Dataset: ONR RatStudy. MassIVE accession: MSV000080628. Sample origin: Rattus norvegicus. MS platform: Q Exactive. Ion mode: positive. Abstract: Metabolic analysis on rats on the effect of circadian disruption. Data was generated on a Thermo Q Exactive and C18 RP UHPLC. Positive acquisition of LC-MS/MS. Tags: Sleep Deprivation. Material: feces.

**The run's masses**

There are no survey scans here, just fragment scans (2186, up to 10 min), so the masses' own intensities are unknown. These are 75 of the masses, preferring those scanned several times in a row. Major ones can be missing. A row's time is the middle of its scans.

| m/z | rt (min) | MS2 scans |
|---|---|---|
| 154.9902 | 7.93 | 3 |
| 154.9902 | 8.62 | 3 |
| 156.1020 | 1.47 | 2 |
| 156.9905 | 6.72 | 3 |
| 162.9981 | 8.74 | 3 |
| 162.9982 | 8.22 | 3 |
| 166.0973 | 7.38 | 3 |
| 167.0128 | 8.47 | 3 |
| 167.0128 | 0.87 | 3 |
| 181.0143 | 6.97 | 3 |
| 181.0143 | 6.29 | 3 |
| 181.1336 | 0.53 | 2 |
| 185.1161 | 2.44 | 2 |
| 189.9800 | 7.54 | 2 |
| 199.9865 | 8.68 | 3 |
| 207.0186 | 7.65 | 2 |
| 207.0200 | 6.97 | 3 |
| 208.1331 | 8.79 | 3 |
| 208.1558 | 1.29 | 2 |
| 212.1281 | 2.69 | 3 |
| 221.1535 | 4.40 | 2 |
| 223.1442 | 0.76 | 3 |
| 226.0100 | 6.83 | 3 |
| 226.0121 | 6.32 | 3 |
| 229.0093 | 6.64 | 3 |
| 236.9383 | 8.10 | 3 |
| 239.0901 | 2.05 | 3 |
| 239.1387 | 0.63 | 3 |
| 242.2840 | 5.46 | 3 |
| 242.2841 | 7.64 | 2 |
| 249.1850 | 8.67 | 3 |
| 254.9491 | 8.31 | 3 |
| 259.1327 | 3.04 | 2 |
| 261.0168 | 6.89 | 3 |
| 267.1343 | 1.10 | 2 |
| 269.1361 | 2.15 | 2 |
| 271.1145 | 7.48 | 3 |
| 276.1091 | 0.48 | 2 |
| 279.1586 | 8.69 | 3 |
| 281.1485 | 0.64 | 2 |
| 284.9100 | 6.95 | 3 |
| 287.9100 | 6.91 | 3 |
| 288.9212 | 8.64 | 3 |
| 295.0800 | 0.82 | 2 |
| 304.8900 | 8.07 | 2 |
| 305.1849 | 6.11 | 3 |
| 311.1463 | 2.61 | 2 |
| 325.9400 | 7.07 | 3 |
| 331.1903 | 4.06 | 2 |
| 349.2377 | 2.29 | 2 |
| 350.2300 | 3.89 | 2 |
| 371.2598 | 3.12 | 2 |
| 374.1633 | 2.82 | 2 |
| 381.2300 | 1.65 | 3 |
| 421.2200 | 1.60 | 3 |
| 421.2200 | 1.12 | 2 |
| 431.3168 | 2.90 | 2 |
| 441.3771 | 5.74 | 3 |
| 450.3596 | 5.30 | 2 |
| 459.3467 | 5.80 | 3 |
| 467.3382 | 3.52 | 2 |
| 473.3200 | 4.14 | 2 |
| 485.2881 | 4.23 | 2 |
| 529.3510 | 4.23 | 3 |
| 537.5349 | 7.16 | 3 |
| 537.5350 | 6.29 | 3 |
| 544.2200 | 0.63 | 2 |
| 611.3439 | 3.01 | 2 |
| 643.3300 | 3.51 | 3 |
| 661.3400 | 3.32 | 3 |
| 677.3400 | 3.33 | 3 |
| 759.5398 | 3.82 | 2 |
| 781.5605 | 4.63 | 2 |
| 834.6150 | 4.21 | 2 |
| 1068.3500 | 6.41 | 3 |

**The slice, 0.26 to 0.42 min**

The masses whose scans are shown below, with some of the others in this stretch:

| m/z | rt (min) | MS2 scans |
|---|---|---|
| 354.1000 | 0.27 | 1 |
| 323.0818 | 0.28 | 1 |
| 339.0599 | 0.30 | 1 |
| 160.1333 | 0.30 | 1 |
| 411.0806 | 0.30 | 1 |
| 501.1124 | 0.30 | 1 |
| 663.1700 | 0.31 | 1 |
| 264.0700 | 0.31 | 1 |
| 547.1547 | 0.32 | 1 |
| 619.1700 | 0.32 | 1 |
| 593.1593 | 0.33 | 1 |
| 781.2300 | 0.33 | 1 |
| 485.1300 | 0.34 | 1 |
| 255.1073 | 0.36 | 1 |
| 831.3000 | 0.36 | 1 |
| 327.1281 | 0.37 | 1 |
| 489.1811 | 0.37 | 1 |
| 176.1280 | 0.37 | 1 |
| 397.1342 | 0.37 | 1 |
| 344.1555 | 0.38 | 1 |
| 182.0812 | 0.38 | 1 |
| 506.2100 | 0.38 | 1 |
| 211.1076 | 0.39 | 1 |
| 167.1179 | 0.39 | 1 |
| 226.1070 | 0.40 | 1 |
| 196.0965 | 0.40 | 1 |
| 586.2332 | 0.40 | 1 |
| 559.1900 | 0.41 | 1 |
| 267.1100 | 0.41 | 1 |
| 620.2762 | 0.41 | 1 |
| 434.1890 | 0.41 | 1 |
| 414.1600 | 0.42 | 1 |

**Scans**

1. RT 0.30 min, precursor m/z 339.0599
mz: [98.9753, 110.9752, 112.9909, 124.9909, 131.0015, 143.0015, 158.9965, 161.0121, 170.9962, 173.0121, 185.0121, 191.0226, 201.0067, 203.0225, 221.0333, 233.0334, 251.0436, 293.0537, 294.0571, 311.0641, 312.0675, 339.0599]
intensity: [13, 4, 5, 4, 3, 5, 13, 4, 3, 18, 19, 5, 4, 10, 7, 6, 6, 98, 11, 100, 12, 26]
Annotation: Likely metal adduct ion. Confidence 0.72.

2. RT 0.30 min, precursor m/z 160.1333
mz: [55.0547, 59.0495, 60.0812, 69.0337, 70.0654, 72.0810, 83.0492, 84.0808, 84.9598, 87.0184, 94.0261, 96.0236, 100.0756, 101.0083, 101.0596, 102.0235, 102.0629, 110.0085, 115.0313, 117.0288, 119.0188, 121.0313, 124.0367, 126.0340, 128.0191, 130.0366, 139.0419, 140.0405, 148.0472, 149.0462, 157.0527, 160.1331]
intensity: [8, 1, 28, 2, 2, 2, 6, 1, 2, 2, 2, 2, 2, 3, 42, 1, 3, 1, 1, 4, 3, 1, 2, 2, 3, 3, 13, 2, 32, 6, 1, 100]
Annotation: Composition C8H18NO2+; not identified further. This scan alone may not settle the call. Confidence 0.98.
Assigned peaks: 55.0547 C4H7+; 60.0812 C3H10N+; 70.0654 C4H8N+ loss of C4H10O2; 72.0810 C4H10N+ loss of C4H8O2; 83.0492 C5H7O+; 101.0596 C5H9O2+ loss of C3H9N; 160.1331 C8H18NO2+ precursor

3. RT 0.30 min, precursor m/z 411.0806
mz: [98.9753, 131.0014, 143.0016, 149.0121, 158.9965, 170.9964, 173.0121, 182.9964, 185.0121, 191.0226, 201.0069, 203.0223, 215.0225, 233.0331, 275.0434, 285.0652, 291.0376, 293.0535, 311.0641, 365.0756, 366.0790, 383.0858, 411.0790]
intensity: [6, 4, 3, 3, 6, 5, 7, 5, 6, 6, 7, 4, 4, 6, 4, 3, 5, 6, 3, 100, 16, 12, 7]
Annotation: Precursor loses CO to 383.0858, CH2O2 to 365.0756. No formula scored well. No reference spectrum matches.

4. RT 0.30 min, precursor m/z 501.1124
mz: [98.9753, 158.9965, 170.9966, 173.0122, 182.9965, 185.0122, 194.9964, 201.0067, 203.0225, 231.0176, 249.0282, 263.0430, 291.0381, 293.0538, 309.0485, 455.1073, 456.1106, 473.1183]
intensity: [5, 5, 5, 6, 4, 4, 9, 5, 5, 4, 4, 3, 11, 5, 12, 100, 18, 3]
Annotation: Likely metal adduct ion. Confidence 0.56.

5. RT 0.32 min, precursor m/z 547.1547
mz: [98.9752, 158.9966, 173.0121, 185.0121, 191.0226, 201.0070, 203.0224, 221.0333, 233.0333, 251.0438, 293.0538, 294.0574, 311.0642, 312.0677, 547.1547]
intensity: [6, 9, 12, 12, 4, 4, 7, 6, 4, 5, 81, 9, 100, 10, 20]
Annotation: Formula candidates: C17H33N4O12P2+, score 0.16. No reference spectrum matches.

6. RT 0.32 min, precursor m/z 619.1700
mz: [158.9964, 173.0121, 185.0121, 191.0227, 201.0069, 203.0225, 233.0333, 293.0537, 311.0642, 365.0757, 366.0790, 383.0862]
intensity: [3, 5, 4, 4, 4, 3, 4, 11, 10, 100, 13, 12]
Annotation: Formula candidates: C26H37O13P2+, score 0.08. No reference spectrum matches.

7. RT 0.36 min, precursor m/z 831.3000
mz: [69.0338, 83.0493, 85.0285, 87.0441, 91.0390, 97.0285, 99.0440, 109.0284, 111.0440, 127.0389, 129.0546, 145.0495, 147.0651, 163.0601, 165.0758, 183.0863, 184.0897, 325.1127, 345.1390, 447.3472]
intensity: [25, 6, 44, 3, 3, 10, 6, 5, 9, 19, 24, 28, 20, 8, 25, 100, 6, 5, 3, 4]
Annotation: C30H55O26+; most likely C30H54O26 as [M+H]+. No structure assigned. Confidence 0.74.
Assigned peaks: 69.0338 C4H5O+; 83.0493 C5H7O+; 85.0285 C4H5O2+; 97.0285 C5H5O2+; 99.0440 C5H7O2+; 109.0284 C6H5O2+; 111.0440 C6H7O2+; 127.0389 C6H7O3+; 129.0546 C6H9O3+; 145.0495 C6H9O4+; 147.0651 C6H11O4+; 163.0601 C6H11O5+; 165.0758 C6H13O5+; 183.0863 C6H15O6+; 325.1127 C12H21O10+

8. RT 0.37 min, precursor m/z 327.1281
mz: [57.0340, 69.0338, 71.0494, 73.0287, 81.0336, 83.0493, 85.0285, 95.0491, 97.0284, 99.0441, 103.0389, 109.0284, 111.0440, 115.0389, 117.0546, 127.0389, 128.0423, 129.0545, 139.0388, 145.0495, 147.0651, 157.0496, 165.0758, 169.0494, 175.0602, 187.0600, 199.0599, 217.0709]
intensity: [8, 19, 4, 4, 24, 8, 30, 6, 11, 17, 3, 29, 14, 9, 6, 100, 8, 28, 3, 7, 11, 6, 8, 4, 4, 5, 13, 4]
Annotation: Composition C12H23O10+; not identified further. Confidence 1.00. Class: Fatty Acyls.
Possible structures for C12H24O11 [M+H-H2O]+ (probability): maltitol, OCC(O)C(O)C(OC1OC(CO)C(O)C(O)C1O)C(O)CO, p=0.28; alpha-Galf-(1->2)-Gal-OH, OCC(O)C(O)C(O)C(CO)OC1OC(C(O)CO)C(O)C1O, p=0.03; other, p=0.69
Assigned peaks: 57.0340 C3H5O+; 69.0338 C4H5O+; 71.0494 C4H7O+; 81.0336 C5H5O+; 83.0493 C5H7O+; 85.0285 C4H5O2+; 95.0491 C6H7O+; 97.0284 C5H5O2+; 99.0441 C5H7O2+; 109.0284 C6H5O2+; 111.0440 C6H7O2+; 115.0389 C5H7O3+; 117.0546 C5H9O3+; 127.0389 C6H7O3+; 129.0545 C6H9O3+; 145.0495 C6H9O4+; 147.0651 C6H11O4+; 157.0496 C7H9O4+; 165.0758 C6H13O5+; 169.0494 C8H9O4+; 199.0599 C9H11O5+; 217.0709 C9H13O6+

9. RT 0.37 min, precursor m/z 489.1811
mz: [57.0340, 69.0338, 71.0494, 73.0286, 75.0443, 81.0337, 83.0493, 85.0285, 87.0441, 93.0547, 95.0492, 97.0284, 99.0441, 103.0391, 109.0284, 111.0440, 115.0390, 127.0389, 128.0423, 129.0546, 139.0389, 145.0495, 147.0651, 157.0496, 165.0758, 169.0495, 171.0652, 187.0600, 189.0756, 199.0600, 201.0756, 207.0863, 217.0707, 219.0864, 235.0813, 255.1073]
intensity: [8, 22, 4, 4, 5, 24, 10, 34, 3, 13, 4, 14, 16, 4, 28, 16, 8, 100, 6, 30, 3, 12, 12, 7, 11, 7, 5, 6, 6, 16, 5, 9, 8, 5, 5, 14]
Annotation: Composition C18H33O15+; not identified further. Confidence 1.00.
Assigned peaks: 57.0340 C3H5O+; 69.0338 C4H5O+; 71.0494 C4H7O+; 75.0443 C3H7O2+; 81.0337 C5H5O+; 83.0493 C5H7O+; 85.0285 C4H5O2+; 93.0547 C3H9O3+; 95.0492 C6H7O+; 97.0284 C5H5O2+; 99.0441 C5H7O2+; 109.0284 C6H5O2+; 111.0440 C6H7O2+; 115.0390 C5H7O3+; 127.0389 C6H7O3+; 129.0546 C6H9O3+; 145.0495 C6H9O4+; 147.0651 C6H11O4+; 157.0496 C7H9O4+; 165.0758 C6H13O5+; 169.0495 C8H9O4+; 171.0652 C8H11O4+; 187.0600 C8H11O5+; 189.0756 C8H13O5+; 199.0600 C9H11O5+; 201.0756 C9H13O5+; 207.0863 C8H15O6+; 217.0707 C9H13O6+; 219.0864 C9H15O6+; 235.0813 C9H15O7+; 255.1073 C9H19O8+

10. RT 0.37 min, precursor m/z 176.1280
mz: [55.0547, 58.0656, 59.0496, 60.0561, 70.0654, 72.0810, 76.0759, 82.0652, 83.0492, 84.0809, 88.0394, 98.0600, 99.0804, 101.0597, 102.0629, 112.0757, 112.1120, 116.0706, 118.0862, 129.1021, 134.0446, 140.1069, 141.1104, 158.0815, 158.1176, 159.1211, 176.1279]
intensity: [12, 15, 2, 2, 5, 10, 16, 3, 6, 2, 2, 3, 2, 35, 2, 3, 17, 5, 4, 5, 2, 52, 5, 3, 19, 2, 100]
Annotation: [M+H]+ of C8H17NO3; best candidate, uncertain: 5-(2-hydroxypropylamino)pentanoic acid, CC(O)CNCCCCC(=O)O. Confidence 0.64.
Possible structures for C8H17NO3 [M+H]+ (probability): 5-(2-hydroxypropylamino)pentanoic acid, CC(O)CNCCCCC(=O)O, p=0.64; other, p=0.36
Assigned peaks: 55.0547 C4H7+; 58.0656 C3H8N+; 59.0496 C3H7O+; 70.0654 C4H8N+; 72.0810 C4H10N+; 76.0759 C3H10NO+; 82.0652 C5H8N+; 83.0492 C5H7O+; 84.0809 C5H10N+ loss of C3H8O3; 98.0600 C5H8NO+; 101.0597 C5H9O2+ loss of C3H9NO; 112.0757 C6H10NO+; 112.1120 C7H14N+ loss of CH2O2 + H2O; 116.0706 C5H10NO2+ loss of C3H8O; 118.0862 C5H12NO2+ loss of C3H6O; 140.1069 C8H14NO+ loss of 2 H2O; 158.1176 C8H16NO2+ loss of H2O; 176.1279 C8H18NO3+ precursor

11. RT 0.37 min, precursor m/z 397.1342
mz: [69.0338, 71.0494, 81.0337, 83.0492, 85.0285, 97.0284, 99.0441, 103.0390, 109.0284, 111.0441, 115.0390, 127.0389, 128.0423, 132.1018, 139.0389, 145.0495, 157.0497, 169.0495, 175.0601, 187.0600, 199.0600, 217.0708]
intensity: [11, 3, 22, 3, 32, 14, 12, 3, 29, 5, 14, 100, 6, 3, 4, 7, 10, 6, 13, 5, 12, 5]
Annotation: C15H25O12+; most likely C15H24O12 as [M+H]+. No structure assigned. Confidence 0.71.
Assigned peaks: 69.0338 C4H5O+; 81.0337 C5H5O+; 85.0285 C4H5O2+; 97.0284 C5H5O2+; 99.0441 C5H7O2+; 109.0284 C6H5O2+; 111.0441 C6H7O2+; 115.0390 C5H7O3+; 127.0389 C6H7O3+; 145.0495 C6H9O4+; 157.0497 C7H9O4+; 169.0495 C8H9O4+; 175.0601 C7H11O5+; 187.0600 C8H11O5+; 199.0600 C9H11O5+; 217.0708 C9H13O6+

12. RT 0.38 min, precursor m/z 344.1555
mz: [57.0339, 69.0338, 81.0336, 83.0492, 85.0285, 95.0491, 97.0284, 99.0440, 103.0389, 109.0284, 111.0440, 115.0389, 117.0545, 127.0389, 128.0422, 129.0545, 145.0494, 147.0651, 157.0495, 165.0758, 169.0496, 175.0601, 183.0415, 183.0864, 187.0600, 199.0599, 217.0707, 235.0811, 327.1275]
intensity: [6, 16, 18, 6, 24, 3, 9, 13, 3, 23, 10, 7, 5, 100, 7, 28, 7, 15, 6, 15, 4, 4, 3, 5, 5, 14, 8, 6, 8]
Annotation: C12H26NO10+; most likely C12H22O10 as [M+NH4]+. No structure assigned. Confidence 0.98.
Assigned peaks: 57.0339 C3H5O+; 69.0338 C4H5O+; 81.0336 C5H5O+; 83.0492 C5H7O+; 85.0285 C4H5O2+; 97.0284 C5H5O2+; 99.0440 C5H7O2+; 109.0284 C6H5O2+; 111.0440 C6H7O2+; 115.0389 C5H7O3+; 117.0545 C5H9O3+; 127.0389 C6H7O3+; 129.0545 C6H9O3+; 145.0494 C6H9O4+; 147.0651 C6H11O4+; 157.0495 C7H9O4+; 165.0758 C6H13O5+; 175.0601 C7H11O5+; 183.0864 C6H15O6+; 187.0600 C8H11O5+; 199.0599 C9H11O5+; 217.0707 C9H13O6+; 235.0811 C9H15O7+; 327.1275 C12H23O10+ loss of NH3

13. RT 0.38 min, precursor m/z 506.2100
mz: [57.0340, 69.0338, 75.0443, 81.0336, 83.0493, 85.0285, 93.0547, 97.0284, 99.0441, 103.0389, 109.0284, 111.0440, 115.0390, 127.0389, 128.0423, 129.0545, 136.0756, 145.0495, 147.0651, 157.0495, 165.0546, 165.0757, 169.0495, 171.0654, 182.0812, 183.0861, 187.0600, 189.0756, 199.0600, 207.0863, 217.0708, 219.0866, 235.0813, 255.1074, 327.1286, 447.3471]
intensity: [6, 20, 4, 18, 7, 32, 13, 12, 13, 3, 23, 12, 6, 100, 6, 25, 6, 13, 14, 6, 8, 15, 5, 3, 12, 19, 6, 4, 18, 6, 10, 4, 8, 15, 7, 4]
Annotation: Ion formula probably C18H36NO15+. Confidence 0.78.
Assigned peaks: 57.0340 C3H5O+; 69.0338 C4H5O+; 75.0443 C3H7O2+; 81.0336 C5H5O+; 83.0493 C5H7O+; 85.0285 C4H5O2+; 93.0547 C3H9O3+; 97.0284 C5H5O2+; 99.0441 C5H7O2+; 109.0284 C6H5O2+; 111.0440 C6H7O2+; 115.0390 C5H7O3+; 127.0389 C6H7O3+; 129.0545 C6H9O3+; 145.0495 C6H9O4+; 147.0651 C6H11O4+; 157.0495 C7H9O4+; 165.0546 C9H9O3+; 165.0757 C6H13O5+; 169.0495 C8H9O4+; 182.0812 C9H12NO3+; 183.0861 C6H15O6+; 187.0600 C8H11O5+; 199.0600 C9H11O5+; 207.0863 C8H15O6+; 217.0708 C9H13O6+; 219.0866 C9H15O6+; 235.0813 C9H15O7+; 255.1074 C9H19O8+; 327.1286 C12H23O10+

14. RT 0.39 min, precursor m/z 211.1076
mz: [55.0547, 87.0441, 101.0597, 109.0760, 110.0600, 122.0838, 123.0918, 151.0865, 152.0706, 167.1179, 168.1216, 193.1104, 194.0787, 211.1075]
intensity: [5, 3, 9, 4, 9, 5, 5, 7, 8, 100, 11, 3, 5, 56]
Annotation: Composition C10H15N2O3+; not identified further. Confidence 0.98.
Assigned peaks: 55.0547 C4H7+; 101.0597 C5H9O2+; 110.0600 C6H8NO+; 123.0918 C7H11N2+ loss of C3H4O3; 151.0865 C8H11N2O+ loss of C2H4O2; 152.0706 C8H10NO2+ loss of C2H5NO; 167.1179 C9H15N2O+ loss of CO2; 211.1075 C10H15N2O3+ precursor

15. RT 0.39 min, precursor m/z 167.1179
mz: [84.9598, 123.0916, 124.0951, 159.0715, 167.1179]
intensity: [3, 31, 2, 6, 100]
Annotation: Ion formula probably C9H15N2O+. Confidence 0.82.
Assigned peaks: 123.0916 C7H11N2+ loss of C2H4O; 167.1179 C9H15N2O+ precursor

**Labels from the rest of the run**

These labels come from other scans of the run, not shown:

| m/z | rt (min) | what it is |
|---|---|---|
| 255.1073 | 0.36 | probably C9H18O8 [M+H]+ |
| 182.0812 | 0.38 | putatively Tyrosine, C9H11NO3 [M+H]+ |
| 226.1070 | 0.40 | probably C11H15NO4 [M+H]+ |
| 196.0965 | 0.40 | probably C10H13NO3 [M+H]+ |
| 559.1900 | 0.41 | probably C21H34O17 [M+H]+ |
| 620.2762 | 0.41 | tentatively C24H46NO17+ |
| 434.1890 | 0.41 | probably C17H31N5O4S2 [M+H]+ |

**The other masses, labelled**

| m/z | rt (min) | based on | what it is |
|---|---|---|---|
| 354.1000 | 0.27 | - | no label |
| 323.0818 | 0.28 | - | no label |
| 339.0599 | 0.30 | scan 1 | probably a metal adduct ion |
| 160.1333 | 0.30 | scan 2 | probably C8H18NO2+ |
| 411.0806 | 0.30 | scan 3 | no label |
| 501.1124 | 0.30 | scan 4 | probably a metal adduct ion |
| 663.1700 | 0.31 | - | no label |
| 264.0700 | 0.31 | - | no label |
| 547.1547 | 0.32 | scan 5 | no label |
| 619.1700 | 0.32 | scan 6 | no label |
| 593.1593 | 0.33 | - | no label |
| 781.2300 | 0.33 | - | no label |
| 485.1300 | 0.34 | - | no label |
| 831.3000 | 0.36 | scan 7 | probably C30H54O26 [M+H]+ |
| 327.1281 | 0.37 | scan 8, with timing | probably [M+H]+ of the molecule that gives 344.1555 (C12H22O10) |
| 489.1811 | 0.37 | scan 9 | C18H33O15+ |
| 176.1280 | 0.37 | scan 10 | tentatively 5-(2-hydroxypropylamino)pentanoic acid, C8H17NO3 [M+H]+ |
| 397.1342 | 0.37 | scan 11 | probably C15H24O12 [M+H]+ |
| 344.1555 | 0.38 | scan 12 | probably C12H22O10 [M+NH4]+ |
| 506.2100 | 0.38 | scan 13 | tentatively C18H36NO15+ |
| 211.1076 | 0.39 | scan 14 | C10H15N2O3+ |
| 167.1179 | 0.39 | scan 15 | tentatively C9H15N2O+ |
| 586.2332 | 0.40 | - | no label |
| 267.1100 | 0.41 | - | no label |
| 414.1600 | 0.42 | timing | probably [M+NH4]+ of the molecule that gives 397.1342 (C15H24O12) |

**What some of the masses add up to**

- At 0.37 min, 2 masses probably come from one molecule, C15H24O12: 397.1342 [M+H]+ and 414.1600 [M+NH4]+.
- At 0.38 min, 2 masses probably come from one molecule, C12H22O10: 344.1555 [M+NH4]+ and 327.1281 [M+H]+.